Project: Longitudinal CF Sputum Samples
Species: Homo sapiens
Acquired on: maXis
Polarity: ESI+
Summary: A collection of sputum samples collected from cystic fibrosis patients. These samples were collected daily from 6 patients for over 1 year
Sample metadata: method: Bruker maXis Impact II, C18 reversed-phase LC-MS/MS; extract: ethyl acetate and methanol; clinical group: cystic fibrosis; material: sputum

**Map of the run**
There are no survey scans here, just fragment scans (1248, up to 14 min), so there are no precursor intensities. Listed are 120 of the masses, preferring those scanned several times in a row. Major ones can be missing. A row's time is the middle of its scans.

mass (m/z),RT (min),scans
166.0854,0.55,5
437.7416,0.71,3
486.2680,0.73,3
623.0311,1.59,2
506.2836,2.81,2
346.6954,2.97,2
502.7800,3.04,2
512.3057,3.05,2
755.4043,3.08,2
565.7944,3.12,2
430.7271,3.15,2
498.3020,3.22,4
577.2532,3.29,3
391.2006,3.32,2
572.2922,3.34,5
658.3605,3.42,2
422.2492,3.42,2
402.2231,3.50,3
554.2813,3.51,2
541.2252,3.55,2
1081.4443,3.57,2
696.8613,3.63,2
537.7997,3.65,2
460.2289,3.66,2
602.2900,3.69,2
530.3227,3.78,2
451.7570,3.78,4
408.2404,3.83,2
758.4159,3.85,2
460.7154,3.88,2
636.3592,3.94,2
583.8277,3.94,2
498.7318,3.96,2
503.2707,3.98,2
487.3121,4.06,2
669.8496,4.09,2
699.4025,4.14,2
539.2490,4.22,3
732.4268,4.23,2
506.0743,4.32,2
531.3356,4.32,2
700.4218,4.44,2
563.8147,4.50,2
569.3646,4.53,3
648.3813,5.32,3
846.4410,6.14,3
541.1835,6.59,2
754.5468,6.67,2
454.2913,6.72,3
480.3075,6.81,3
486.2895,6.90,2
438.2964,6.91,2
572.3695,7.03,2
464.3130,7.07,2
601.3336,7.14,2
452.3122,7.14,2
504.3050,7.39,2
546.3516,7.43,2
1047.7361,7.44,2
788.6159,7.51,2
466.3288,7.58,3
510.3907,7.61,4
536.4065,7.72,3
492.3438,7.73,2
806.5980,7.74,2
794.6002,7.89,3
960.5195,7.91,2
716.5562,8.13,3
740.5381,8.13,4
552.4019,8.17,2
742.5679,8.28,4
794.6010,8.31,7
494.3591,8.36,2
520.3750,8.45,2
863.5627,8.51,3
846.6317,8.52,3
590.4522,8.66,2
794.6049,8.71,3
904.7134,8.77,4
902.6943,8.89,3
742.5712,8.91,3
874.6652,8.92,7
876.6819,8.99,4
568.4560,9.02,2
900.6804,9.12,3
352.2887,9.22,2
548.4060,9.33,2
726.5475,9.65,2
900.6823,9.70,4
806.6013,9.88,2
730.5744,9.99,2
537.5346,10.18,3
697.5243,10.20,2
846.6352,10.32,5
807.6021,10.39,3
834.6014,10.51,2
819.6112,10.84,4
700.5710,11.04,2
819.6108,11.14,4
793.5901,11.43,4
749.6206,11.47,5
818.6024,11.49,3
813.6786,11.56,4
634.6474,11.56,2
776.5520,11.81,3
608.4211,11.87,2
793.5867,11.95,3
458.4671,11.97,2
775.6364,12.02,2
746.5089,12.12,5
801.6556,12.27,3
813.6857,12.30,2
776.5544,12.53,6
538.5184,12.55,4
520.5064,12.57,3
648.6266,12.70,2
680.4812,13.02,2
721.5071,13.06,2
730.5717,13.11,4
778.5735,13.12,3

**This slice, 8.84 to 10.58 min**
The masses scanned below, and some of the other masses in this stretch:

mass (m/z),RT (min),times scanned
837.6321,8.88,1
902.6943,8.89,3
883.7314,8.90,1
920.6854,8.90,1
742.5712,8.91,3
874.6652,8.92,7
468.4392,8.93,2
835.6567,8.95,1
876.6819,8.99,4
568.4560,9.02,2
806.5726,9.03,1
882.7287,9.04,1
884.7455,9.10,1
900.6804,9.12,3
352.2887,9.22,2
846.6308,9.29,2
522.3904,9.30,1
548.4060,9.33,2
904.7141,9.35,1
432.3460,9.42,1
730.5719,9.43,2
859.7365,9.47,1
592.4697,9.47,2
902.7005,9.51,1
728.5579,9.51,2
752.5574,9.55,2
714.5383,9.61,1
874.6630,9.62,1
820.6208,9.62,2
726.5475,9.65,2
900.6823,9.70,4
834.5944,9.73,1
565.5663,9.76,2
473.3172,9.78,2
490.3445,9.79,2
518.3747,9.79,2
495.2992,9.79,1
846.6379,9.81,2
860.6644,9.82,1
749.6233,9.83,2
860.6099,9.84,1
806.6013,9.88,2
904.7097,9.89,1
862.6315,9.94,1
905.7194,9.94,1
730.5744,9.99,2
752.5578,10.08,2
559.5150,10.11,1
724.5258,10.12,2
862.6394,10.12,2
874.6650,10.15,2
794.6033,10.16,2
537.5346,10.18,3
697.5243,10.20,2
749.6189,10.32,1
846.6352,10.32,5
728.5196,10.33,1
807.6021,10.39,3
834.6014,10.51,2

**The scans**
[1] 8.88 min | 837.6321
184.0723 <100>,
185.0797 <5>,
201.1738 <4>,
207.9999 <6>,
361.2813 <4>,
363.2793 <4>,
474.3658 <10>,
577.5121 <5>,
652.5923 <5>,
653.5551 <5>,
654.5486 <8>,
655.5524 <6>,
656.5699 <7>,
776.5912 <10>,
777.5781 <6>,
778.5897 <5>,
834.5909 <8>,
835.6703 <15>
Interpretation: A weak lead: PC 36:1;O2, C44H86NO10P, [M+NH4]+. Confidence 0.58.
Fragment ions: 185.0797 C9H13O4+; 207.9999 C5H7NO6P+; 361.2813 C22H37N2O2+; 474.3658 C26H53NO4P+; 656.5699 C39H79NO4P+ (loss of C5H11NO6); 778.5897 C42H85NO9P+ (loss of C2H5NO)

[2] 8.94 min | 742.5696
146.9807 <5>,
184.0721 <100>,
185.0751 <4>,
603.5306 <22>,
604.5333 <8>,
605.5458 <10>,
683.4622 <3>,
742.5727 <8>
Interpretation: Likely formula C42H80NO7P ([M+H]+, ion C42H81NO7P+). Confidence 0.93. Class: Glycerophospholipids.
Fragment ions: 603.5306 C39H71O4+ (loss of C3H10NO3P); 605.5458 C39H73O4+ (loss of C3H8NO3P); 742.5727 C42H81NO7P+ (precursor)

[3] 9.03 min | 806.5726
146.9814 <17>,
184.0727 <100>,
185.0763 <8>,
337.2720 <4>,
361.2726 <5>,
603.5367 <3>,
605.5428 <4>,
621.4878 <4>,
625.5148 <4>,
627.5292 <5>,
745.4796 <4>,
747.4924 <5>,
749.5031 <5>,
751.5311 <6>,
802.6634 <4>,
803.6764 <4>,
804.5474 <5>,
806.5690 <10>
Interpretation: Likely formula C46H80NO8P ([M+H]+, ion C46H81NO8P+). Confidence 0.91. Class: Glycerophospholipids.
Fragment ions: 361.2726 C23H37O3+; 605.5428 C39H73O4+; 627.5292 C41H71O4+ (loss of C5H10NO4P); 747.4924 C43H72O8P+ (loss of C3H9N); 749.5031 C43H74O8P+ (loss of C3H7N); 806.5690 C46H81NO8P+ (precursor)

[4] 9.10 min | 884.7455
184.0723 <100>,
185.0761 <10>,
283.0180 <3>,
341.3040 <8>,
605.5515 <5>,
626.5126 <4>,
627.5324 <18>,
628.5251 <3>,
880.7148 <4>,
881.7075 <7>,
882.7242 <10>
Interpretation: ether phosphatidylcholine; PC O-44:2; C52H102NO7P; [M+H]+.
Fragment ions: 341.3040 C21H41O3+

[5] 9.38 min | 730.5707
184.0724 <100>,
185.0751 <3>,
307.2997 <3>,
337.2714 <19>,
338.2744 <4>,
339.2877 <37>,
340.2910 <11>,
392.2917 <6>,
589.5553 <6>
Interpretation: Ion formula C41H81NO7P+; adduct and structure open. Confidence 1.00. Class: Glycerophospholipids.
Fragment ions: 337.2714 C21H37O3+; 339.2877 C21H39O3+; 589.5553 C39H73O3+ (loss of C2H8NO4P)

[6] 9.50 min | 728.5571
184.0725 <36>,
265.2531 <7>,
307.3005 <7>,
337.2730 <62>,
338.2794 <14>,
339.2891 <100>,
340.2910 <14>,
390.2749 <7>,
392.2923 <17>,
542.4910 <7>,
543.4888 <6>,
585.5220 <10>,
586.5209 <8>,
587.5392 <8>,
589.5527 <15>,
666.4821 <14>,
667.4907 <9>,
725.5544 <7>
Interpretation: Ion formula C41H79NO7P+; adduct and structure open. Confidence 1.00. Class: Glycerophospholipids.
Fragment ions: 337.2730 C21H37O3+; 338.2794 C17H41NO3P+; 339.2891 C21H39O3+; 542.4910 C36H64NO2+; 585.5220 C39H69O3+; 587.5392 C39H71O3+ (loss of C2H8NO4P); 589.5527 C39H73O3+ (loss of C2H6NO4P); 666.4821 C38H69NO6P+

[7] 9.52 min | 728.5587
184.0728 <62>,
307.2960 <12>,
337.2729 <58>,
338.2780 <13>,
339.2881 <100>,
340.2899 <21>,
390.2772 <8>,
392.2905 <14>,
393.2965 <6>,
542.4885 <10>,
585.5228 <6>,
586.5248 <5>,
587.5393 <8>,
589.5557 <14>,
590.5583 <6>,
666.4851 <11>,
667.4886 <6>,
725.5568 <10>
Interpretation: Ion formula C41H79NO7P+; adduct and structure open. Confidence 1.00. Class: Glycerophospholipids.
Fragment ions: 307.2960 C21H39O+; 337.2729 C21H37O3+; 339.2881 C21H39O3+; 542.4885 C36H64NO2+; 585.5228 C39H69O3+; 586.5248 C35H73NO3P+ (loss of C6H6O4); 587.5393 C39H71O3+ (loss of C2H8NO4P); 589.5557 C39H73O3+ (loss of C2H6NO4P); 666.4851 C38H69NO6P+

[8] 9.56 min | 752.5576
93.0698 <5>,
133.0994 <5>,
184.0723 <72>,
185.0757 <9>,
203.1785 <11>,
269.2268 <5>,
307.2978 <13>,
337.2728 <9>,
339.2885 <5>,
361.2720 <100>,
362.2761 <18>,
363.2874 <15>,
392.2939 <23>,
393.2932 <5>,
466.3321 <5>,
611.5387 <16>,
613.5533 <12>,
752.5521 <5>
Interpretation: Ion formula C43H79NO7P+; adduct and structure open. Confidence 0.99. Class: Glycerophospholipids.
Fragment ions: 93.0698 C7H9+; 133.0994 C10H13+; 203.1785 C15H23+; 307.2978 C21H39O+; 337.2728 C21H37O3+; 339.2885 C21H39O3+; 361.2720 C23H37O3+; 363.2874 C23H39O3+; 392.2939 C27H38NO+; 611.5387 C41H71O3+ (loss of C2H8NO4P); 613.5533 C41H73O3+ (loss of C2H6NO4P); 752.5521 C43H79NO7P+ (precursor)

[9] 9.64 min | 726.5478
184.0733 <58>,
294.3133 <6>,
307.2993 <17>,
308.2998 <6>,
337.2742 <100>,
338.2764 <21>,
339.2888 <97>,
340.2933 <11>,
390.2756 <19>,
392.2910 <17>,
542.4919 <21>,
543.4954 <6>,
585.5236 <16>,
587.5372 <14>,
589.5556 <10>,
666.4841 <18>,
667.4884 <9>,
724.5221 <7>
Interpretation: Ion formula C41H77NO7P+; adduct and structure open. Confidence 0.99. Class: Glycerophospholipids.
Fragment ions: 294.3133 C20H40N+; 307.2993 C21H39O+; 339.2888 C21H39O3+; 542.4919 C36H64NO2+ (loss of C5H13O5P); 585.5236 C39H69O3+ (loss of C2H8NO4P); 587.5372 C39H71O3+ (loss of C2H6NO4P); 589.5556 C39H73O3+ (loss of C2H4NO4P); 666.4841 C38H69NO6P+ (loss of C3H8O)

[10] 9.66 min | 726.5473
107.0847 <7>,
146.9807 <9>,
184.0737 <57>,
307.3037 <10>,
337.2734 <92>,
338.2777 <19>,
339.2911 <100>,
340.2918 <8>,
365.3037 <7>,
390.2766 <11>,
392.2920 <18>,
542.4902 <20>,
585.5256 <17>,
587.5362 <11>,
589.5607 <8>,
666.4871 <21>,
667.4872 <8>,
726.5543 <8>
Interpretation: Ion formula C41H77NO7P+; adduct and structure open. Confidence 0.99. Class: Glycerophospholipids.
Fragment ions: 107.0847 C8H11+; 337.2734 C21H37O3+; 339.2911 C24H37N+•; 365.3037 C23H41O3+; 542.4902 C36H64NO2+ (loss of C5H13O5P); 587.5362 C39H71O3+ (loss of C2H6NO4P)

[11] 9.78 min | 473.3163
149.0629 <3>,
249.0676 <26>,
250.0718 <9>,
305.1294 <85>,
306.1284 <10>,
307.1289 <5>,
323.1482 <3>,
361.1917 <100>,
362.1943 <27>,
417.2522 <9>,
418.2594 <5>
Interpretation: Likely formula C29H45O3P ([M+H]+, ion C29H46O3P+). Confidence 0.94. Class: Benzene and substituted derivatives.
Possible structures for C29H45O3P [M+H]+ (probability): CC(C)(C)c1ccc(OP(C)(=O)Oc2ccc(C(C)(C)C)cc2C(C)(C)C)c(C(C)(C)C)c1 0.25; bis(2,4-ditert-butylphenyl) methyl phosphite, COP(Oc1ccc(C(C)(C)C)cc1C(C)(C)C)Oc1ccc(C(C)(C)C)cc1C(C)(C)C 0.14; Cc1cc(C(C)(C)C)c(OP(O)Oc2ccc(C(C)(C)C)cc2C(C)(C)C)c(C(C)(C)C)c1 0.11; not listed 0.50
Fragment ions: 305.1294 C17H22O3P+ (loss of C12H24); 361.1917 C21H30O3P+ (loss of C8H16); 417.2522 C25H38O3P+ (loss of C4H8)

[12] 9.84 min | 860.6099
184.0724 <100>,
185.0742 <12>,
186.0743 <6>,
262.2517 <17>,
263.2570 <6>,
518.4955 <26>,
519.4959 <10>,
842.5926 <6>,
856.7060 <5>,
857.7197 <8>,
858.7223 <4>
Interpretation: PC 42:7, C50H86NO8P, [M+H]+; phosphatidylcholine by its class-specific fragments.
Fragment ions: 262.2517 C18H32N+

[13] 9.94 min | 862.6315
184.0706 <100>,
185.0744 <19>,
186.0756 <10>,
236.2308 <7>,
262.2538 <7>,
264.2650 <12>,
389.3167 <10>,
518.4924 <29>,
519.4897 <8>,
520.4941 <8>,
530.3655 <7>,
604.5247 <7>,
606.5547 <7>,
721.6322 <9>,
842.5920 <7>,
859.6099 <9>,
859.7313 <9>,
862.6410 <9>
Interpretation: PC 42:6, C50H88NO8P, [M+H]+; phosphatidylcholine by its class-specific fragments.
Fragment ions: 264.2650 C18H34N+; 518.4924 C34H64NO2+; 604.5247 C38H70NO4+

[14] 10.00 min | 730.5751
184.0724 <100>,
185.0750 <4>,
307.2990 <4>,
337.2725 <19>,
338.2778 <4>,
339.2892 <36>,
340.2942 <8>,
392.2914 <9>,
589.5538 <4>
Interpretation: Ion formula C41H81NO7P+; adduct and structure open. Confidence 1.00. Class: Glycerophospholipids.
Fragment ions: 307.2990 C21H39O+; 337.2725 C21H37O3+; 589.5538 C39H73O3+ (loss of C2H8NO4P)

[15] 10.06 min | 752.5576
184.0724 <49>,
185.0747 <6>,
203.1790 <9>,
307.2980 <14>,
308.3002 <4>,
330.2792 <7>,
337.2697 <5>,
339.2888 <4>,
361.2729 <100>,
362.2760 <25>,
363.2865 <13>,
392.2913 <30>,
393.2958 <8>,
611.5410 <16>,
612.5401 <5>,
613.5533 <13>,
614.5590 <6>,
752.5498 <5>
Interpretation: Ion formula C43H79NO7P+; adduct and structure open. Confidence 0.99. Class: Glycerophospholipids.
Fragment ions: 203.1790 C15H23+; 307.2980 C21H39O+; 330.2792 C22H36NO+; 337.2697 C21H37O3+; 339.2888 C21H39O3+; 361.2729 C23H37O3+; 363.2865 C23H39O3+; 612.5401 C37H75NO3P+ (loss of C6H4O4); 613.5533 C41H73O3+ (loss of C2H6NO4P); 752.5498 C43H79NO7P+ (precursor)

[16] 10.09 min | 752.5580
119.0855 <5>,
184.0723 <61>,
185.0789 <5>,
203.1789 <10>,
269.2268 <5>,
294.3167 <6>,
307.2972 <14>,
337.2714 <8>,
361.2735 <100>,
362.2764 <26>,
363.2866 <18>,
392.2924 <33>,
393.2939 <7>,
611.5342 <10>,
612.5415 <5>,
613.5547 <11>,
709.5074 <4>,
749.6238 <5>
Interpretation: Ion formula C43H79NO7P+; adduct and structure open. Confidence 0.99. Class: Glycerophospholipids.
Fragment ions: 119.0855 C9H11+; 185.0789 C9H13O4+; 203.1789 C15H23+; 307.2972 C21H39O+; 337.2714 C21H37O3+; 363.2866 C23H39O3+; 611.5342 C41H71O3+ (loss of C2H8NO4P); 612.5415 C37H75NO3P+ (loss of C6H4O4); 613.5547 C41H73O3+ (loss of C2H6NO4P); 709.5074 C41H74O7P+ (loss of C2H5N)

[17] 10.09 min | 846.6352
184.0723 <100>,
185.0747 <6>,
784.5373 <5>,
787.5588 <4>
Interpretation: A weak lead: PC O-42:7, C50H88NO7P, [M+H]+. A better scan would help confirm this. Confidence 0.69.

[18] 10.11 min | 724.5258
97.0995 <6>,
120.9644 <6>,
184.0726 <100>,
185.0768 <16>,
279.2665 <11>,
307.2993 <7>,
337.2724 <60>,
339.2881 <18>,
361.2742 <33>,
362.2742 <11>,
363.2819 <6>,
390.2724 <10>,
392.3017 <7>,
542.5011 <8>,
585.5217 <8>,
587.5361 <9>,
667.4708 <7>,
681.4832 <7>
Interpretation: Ion formula C41H75NO7P+; adduct and structure open. Confidence 0.94. Class: Glycerophospholipids.
Fragment ions: 97.0995 C7H13+; 279.2665 C19H35O+; 307.2993 C21H39O+; 337.2724 C21H37O3+; 339.2881 C21H39O3+; 390.2724 C20H41NO4P+; 585.5217 C39H69O3+ (loss of C2H6NO4P); 587.5361 C39H71O3+ (loss of C2H4NO4P); 681.4832 C39H70O7P+ (loss of C2H5N)

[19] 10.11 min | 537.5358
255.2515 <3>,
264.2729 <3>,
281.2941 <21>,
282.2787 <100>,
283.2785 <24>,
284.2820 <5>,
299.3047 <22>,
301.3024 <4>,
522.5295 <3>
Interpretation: Tentatively N-[2-(hexadecanoylamino)ethyl]hexadecanamide, CCCCCCCCCCCCCCCC(=O)NCCNC(=O)CCCCCCCCCCCCCCC or a related isomer (C34H68N2O2, [M+H]+). Confidence 0.68. Class: Fatty Acyls.
Fragment ions: 281.2941 C18H37N2+; 282.2787 C18H36NO+; 299.3047 C18H39N2O+

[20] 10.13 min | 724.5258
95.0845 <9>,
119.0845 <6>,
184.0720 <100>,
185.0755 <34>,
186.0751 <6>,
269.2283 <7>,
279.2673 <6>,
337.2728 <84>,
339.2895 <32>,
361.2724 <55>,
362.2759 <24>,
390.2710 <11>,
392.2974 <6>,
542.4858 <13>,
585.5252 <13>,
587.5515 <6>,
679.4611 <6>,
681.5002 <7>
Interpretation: Ion formula C41H75NO7P+; adduct and structure open. Confidence 0.94. Class: Glycerophospholipids.
Fragment ions: 95.0845 C7H11+; 119.0845 C9H11+; 279.2673 C19H35O+; 337.2728 C21H37O3+; 361.2724 C23H37O3+; 390.2710 C24H38O4+•; 679.4611 C39H68O7P+ (loss of C2H7N)

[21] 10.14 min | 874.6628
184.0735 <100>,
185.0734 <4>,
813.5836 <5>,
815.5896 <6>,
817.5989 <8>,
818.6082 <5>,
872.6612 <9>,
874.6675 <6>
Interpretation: Probably PC O-44:7, C52H92NO7P, as [M+H]+. A better scan would help confirm this. Confidence 0.70.
Fragment ions: 815.5896 C49H84O7P+ (loss of C3H9N)

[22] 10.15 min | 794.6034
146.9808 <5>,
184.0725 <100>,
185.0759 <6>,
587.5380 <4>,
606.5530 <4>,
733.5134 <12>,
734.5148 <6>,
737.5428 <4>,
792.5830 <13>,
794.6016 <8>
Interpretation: Ion formula probably C46H85NO7P+. Confidence 0.63. Class: Glycerophospholipids.

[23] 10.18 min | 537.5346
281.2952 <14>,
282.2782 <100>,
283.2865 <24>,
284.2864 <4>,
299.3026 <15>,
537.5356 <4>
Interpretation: Tentatively N-[2-(hexadecanoylamino)ethyl]hexadecanamide, CCCCCCCCCCCCCCCC(=O)NCCNC(=O)CCCCCCCCCCCCCCC or a related isomer (C34H68N2O2, [M+H]+). Confidence 0.68. Class: Fatty Acyls.
Fragment ions: 281.2952 C18H37N2+; 282.2782 C18H36NO+; 299.3026 C18H39N2O+; 537.5356 C34H69N2O2+ (precursor)

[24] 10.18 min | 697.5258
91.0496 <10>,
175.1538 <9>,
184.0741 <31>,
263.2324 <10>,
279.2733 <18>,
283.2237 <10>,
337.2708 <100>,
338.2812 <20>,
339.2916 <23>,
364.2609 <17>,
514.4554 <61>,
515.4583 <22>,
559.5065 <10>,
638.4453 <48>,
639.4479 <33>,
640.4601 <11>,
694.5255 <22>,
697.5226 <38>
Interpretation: A weak lead: SM 32:1;O2, C37H75N2O6P, [M+Na]+. Confidence 0.58.
Fragment ions: 91.0496 C2H7N2O2+; 279.2733 C16H36N2Na+; 638.4453 C34H66NNaO6P+ (loss of C3H9N); 639.4479 C33H65N2NaO6P+ (loss of C4H10); 640.4601 C34H68NNaO6P+ (loss of C3H7N); 697.5226 C37H75N2NaO6P+ (precursor)

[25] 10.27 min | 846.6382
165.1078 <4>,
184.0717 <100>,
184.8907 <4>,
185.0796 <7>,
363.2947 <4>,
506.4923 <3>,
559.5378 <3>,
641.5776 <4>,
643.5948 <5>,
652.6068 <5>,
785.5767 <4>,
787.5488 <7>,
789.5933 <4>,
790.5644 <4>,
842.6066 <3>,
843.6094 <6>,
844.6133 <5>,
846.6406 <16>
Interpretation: [M+H]+ of PC O-42:7, C50H88NO7P (rule-based lipid annotation).
Fragment ions: 185.0796 C9H13O4+; 785.5767 C48H82O6P+ (loss of C2H7NO); 790.5644 C46H81NO7P+ (loss of C4H8); 846.6406 C50H89NO7P+ (precursor)

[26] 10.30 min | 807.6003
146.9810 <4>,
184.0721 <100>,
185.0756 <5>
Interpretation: A weak lead: PC O-36:5, C44H80NO7P, [M+CH3CN+H]+. This ion alone may not settle the call. Confidence 0.52.

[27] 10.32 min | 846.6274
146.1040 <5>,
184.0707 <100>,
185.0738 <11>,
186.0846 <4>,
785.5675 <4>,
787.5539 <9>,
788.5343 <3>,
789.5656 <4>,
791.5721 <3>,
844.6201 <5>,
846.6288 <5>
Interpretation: Ion formula probably C48H88NNaO7P+. The selected precursor is its M+2 isotope peak. Confidence 0.60.

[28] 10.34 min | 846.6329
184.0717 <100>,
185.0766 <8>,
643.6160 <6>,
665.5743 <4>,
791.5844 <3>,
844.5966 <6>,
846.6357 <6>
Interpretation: Ion formula probably C50H89NO7P+. A better scan would help confirm this. Confidence 0.73.

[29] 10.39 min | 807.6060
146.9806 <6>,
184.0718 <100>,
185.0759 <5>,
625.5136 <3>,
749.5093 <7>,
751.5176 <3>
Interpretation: Ion formula probably C47H85NO7P+.

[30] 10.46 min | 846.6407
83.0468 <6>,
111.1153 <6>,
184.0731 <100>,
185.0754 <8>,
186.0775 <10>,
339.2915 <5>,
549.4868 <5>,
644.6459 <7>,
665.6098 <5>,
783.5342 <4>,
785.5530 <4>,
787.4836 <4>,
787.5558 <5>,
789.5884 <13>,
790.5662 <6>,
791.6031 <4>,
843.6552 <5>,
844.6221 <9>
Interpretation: A weak lead: PC O-42:7, C50H88NO7P, [M+H]+. A better scan would help confirm this. Confidence 0.67.
Fragment ions: 111.1153 C8H15+; 787.5558 C47H80O7P+ (loss of C3H9N); 790.5662 C46H81NO7P+ (loss of C4H8)

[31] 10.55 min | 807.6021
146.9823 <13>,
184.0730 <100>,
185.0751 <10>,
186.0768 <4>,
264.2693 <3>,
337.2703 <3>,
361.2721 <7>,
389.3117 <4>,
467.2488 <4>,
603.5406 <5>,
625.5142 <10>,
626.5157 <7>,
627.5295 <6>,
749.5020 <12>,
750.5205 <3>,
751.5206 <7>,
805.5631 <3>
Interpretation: Ion formula probably C46H84N2O7P+. This ion alone may not settle the call. Confidence 0.65.
Fragment ions: 146.9823 C4H4O4P+; 389.3117 C24H41N2O2+

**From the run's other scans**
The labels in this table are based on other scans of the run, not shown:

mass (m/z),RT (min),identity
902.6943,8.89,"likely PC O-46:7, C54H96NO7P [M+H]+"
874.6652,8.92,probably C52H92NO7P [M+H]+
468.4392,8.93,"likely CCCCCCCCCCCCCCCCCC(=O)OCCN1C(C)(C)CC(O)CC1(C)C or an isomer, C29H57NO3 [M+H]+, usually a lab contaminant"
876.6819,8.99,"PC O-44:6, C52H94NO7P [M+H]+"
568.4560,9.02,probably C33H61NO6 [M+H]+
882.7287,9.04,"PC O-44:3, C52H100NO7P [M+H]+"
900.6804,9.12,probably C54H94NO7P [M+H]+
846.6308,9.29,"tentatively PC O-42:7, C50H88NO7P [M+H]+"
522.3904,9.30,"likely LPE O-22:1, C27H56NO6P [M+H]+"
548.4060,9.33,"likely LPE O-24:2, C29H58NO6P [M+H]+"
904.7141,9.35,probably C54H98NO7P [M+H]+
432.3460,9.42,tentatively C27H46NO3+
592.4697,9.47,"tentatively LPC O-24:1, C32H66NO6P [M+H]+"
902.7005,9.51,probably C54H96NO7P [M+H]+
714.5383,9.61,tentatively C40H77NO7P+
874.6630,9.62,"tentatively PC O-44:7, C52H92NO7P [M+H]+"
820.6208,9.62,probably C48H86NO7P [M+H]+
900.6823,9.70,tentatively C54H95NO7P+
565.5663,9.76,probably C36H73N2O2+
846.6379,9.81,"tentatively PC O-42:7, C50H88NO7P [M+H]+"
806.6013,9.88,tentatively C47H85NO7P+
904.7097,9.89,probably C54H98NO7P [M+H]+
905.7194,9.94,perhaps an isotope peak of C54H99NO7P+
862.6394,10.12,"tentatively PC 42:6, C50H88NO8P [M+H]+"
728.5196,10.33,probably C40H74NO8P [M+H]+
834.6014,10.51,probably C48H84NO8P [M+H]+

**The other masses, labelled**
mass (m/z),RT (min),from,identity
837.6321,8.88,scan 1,"tentatively PC 36:1;O2, C44H86NO10P [M+NH4]+"
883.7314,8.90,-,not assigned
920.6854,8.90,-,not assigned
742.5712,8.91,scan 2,probably C42H80NO7P [M+H]+
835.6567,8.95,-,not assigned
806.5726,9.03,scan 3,probably C46H80NO8P [M+H]+
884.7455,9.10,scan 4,"PC O-44:2, C52H102NO7P [M+H]+"
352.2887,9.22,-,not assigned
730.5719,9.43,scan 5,C41H81NO7P+
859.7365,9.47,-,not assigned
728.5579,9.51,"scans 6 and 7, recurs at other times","C41H79NO7P+ (perhaps background, or a peak's tail)"
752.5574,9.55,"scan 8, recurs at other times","C43H79NO7P+ (perhaps background, or a peak's tail)"
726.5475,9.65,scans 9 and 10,C41H77NO7P+
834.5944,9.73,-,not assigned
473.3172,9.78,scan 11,probably C29H45O3P [M+H]+
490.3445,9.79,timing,probably [M+NH4]+ of the molecule that gives 473.3172 (C29H45O3P)
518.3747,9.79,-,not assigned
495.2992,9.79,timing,probably [M+Na]+ of the molecule that gives 473.3172 (C29H45O3P)
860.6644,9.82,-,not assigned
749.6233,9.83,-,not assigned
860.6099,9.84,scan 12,"PC 42:7, C50H86NO8P [M+H]+"
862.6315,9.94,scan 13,"PC 42:6, C50H88NO8P [M+H]+"
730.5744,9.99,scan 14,C41H81NO7P+
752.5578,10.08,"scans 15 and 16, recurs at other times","C43H79NO7P+ (perhaps background, or a peak's tail)"
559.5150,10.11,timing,"probably [M+Na]+ of the molecule that gives 537.5346 (tentatively N-[2-(hexadecanoylamino)ethyl]hexadecanamide or an isomer), usually a lab contaminant"
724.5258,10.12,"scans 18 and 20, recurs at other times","C41H75NO7P+ (perhaps background, or a peak's tail)"
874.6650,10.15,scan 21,"likely PC O-44:7, C52H92NO7P [M+H]+"
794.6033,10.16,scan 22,tentatively C46H85NO7P+
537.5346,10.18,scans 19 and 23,"tentatively N-[2-(hexadecanoylamino)ethyl]hexadecanamide or an isomer, C34H68N2O2 [M+H]+, usually a lab contaminant"
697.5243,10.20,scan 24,"tentatively SM 32:1;O2, C37H75N2O6P [M+Na]+"
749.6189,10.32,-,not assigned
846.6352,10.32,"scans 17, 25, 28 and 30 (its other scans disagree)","PC O-42:7, C50H88NO7P [M+H]+"
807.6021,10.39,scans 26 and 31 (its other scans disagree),"tentatively PC O-36:5, C44H80NO7P [M+CH3CN+H]+"

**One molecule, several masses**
- At 9.78 min, 3 masses probably come from one molecule, C29H45O3P: 473.3172 [M+H]+, 495.2992 [M+Na]+ and 490.3445 [M+NH4]+.
- At 10.18 min, 2 masses probably come from one molecule, tentatively N-[2-(hexadecanoylamino)ethyl]hexadecanamide or an isomer (C34H68N2O2), usually a lab contaminant: 537.5346 [M+H]+ and 559.5150 [M+Na]+.